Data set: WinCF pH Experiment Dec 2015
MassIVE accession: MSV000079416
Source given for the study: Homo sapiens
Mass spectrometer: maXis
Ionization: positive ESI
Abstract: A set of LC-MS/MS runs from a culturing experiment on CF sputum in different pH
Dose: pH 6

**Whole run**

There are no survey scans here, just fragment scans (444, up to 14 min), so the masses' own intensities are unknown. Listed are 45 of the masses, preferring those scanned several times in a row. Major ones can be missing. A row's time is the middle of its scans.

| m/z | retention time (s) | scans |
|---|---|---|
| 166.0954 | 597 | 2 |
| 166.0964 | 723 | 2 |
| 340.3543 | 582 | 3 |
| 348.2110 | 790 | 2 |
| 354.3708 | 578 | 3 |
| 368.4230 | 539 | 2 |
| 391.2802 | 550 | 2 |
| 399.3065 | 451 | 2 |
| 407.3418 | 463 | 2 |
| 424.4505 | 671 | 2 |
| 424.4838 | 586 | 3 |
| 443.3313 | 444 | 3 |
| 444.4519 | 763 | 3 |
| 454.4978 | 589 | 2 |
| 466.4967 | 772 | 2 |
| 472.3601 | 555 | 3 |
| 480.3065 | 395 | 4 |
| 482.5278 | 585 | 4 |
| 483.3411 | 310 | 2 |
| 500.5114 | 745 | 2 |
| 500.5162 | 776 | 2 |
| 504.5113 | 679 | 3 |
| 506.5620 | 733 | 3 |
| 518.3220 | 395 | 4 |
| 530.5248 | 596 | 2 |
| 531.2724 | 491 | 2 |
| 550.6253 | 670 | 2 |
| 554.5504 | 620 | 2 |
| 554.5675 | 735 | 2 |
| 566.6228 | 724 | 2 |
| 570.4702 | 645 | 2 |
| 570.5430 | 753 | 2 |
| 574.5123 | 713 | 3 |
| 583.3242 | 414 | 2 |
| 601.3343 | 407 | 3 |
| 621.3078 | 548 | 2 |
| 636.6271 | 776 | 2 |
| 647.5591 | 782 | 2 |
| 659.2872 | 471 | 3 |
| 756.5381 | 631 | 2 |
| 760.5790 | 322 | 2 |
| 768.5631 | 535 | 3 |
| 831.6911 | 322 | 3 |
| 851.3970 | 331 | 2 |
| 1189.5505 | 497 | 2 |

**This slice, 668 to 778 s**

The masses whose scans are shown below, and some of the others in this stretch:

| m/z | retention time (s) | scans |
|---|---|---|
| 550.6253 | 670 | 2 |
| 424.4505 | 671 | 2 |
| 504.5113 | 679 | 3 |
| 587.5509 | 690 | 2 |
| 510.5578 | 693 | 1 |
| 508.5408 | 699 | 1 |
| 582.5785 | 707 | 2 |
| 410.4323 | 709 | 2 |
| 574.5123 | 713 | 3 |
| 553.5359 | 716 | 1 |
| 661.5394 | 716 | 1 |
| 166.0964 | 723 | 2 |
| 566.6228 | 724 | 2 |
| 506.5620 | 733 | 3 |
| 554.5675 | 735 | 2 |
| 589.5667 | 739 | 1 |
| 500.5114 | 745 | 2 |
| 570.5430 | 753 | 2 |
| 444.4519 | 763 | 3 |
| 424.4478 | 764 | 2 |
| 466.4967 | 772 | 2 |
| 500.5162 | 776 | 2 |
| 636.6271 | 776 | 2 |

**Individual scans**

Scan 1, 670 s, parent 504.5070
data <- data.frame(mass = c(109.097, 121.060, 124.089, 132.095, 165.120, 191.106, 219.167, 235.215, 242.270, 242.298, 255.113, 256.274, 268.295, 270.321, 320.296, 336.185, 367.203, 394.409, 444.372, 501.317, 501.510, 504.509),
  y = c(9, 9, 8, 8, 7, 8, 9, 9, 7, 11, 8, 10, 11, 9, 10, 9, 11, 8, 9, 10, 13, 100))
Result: Ion formula probably C32H67NNaO+. Another ion of the same compound would help confirm this.

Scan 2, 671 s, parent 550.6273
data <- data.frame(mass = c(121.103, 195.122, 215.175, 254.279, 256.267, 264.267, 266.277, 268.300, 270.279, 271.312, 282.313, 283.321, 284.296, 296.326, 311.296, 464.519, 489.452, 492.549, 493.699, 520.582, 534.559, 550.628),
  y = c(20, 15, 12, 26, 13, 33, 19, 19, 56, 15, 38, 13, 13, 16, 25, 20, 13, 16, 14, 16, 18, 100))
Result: Ion formula probably C38H80N+. This scan alone may not settle the call. Some main peaks are unassigned, so the spectrum may be mixed.

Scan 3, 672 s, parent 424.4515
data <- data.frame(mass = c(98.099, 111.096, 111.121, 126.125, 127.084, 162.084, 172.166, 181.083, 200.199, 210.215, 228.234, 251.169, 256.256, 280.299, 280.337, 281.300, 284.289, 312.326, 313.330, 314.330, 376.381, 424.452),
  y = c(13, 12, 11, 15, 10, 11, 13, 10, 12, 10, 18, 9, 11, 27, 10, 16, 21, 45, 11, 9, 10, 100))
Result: Ion formula probably C28H58NO+. This scan alone may not settle the call.

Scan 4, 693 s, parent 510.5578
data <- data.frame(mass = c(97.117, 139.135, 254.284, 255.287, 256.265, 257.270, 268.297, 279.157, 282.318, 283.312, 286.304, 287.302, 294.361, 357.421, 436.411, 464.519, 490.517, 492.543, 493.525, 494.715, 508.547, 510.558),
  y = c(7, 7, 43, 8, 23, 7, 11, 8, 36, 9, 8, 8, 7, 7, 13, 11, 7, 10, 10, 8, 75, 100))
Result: Ion formula probably C34H72NO+.

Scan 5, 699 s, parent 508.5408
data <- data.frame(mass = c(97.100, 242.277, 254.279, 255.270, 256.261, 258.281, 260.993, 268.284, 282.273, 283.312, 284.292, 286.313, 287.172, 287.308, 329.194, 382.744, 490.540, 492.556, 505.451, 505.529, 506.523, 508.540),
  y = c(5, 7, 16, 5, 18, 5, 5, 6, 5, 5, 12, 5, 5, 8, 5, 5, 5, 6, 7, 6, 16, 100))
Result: Ion formula probably C34H70NO+.

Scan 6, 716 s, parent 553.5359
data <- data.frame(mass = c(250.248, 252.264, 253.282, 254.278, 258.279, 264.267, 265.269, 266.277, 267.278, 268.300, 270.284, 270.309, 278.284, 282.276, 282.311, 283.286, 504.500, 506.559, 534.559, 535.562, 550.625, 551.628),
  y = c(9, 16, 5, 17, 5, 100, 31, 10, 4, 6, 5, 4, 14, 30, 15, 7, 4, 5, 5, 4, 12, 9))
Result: Ion formula probably C35H70NO3+. What was isolated is the M+1 isotope of that ion.

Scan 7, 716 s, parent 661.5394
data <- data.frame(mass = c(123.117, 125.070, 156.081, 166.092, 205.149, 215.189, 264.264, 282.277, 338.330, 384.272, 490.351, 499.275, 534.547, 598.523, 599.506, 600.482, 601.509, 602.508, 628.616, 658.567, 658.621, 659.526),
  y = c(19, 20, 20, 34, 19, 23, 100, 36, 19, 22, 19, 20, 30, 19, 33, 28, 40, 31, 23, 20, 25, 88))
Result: Low-mass fragments fit 156.081 C11H10N+, 123.117 C9H15+.

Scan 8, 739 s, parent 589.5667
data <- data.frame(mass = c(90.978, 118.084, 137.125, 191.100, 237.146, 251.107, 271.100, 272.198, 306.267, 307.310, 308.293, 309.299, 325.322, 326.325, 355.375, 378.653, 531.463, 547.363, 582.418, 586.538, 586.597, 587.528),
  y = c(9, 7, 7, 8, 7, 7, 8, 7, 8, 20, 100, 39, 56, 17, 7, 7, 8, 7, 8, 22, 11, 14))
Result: Tentatively Ethylene dioleamide, CCCCCCCCC=CCCCCCCCC(=O)NCCNC(=O)CCCCCCCC=CCCCCCCCC or a related isomer (C38H72N2O2, [M+H]+). Confidence 0.58.
Annotated peaks:
  325.322 = C20H41N2O+
  308.293 = C20H38NO+
  307.310 = C20H39N2+
Chance of each structure for C38H72N2O2 [M+H]+:
  31% Ethylene dioleamide, CCCCCCCCC=CCCCCCCCC(=O)NCCNC(=O)CCCCCCCC=CCCCCCCCC
  13% N-[2-[[(E)-octadec-11-enoyl]amino]ethyl]octadec-11-enamide, CCCCCCC=CCCCCCCCCCC(=O)NCCNC(=O)CCCCCCCCCC=CCCCCCC
  7% N-[2-[[(E)-octadec-6-enoyl]amino]ethyl]octadec-6-enamide, CCCCCCCCCCCC=CCCCCC(=O)NCCNC(=O)CCCCC=CCCCCCCCCCCC
  7% N-[2-[[(E)-octadec-9-enoyl]amino]ethyl]octadec-8-enamide, CCCCCCCCC=CCCCCCCCC(=O)NCCNC(=O)CCCCCCC=CCCCCCCCCC
  42% other

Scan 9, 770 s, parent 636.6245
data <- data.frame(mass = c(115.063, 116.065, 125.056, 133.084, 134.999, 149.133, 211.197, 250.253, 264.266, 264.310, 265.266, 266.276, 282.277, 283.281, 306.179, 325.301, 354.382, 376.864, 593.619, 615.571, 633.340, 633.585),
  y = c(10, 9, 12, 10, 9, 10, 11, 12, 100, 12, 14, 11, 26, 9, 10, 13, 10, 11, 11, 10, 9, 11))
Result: [M+H]+ of Cer 18:1;O2/23:0, C41H81NO3 (rule-based lipid annotation). Double-bond positions are not determined.
Annotated peaks:
  593.619 = C40H81O2+ loss of HNCO
  282.277 = C18H36NO+
  250.253 = C17H32N+

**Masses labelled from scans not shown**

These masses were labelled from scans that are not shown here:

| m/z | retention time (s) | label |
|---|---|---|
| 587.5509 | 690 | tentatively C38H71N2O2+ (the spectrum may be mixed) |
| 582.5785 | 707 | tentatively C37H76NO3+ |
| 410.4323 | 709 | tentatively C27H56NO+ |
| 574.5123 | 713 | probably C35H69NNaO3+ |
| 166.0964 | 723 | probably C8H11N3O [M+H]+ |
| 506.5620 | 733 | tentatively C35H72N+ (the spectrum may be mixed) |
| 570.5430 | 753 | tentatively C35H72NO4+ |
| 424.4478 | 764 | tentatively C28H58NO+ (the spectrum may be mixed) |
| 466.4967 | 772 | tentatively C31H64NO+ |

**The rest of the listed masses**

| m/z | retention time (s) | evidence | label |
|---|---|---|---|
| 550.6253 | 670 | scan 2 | tentatively C38H80N+ (the spectrum may be mixed) |
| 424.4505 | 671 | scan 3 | tentatively C28H58NO+ |
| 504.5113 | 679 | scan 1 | tentatively C32H67NNaO+ |
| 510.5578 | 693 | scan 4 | tentatively C34H72NO+ |
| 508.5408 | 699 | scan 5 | tentatively C34H70NO+ |
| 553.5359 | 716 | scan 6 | perhaps an isotope peak of C35H70NO3+ |
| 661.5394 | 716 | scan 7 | unknown |
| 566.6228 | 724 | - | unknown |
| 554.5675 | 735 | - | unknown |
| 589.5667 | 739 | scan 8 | tentatively Ethylene dioleamide or an isomer, C38H72N2O2 [M+H]+, usually a lab contaminant |
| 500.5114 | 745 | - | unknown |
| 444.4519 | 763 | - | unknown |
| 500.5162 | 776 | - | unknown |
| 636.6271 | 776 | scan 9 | Cer 18:1;O2/23:0, C41H81NO3 [M+H]+ |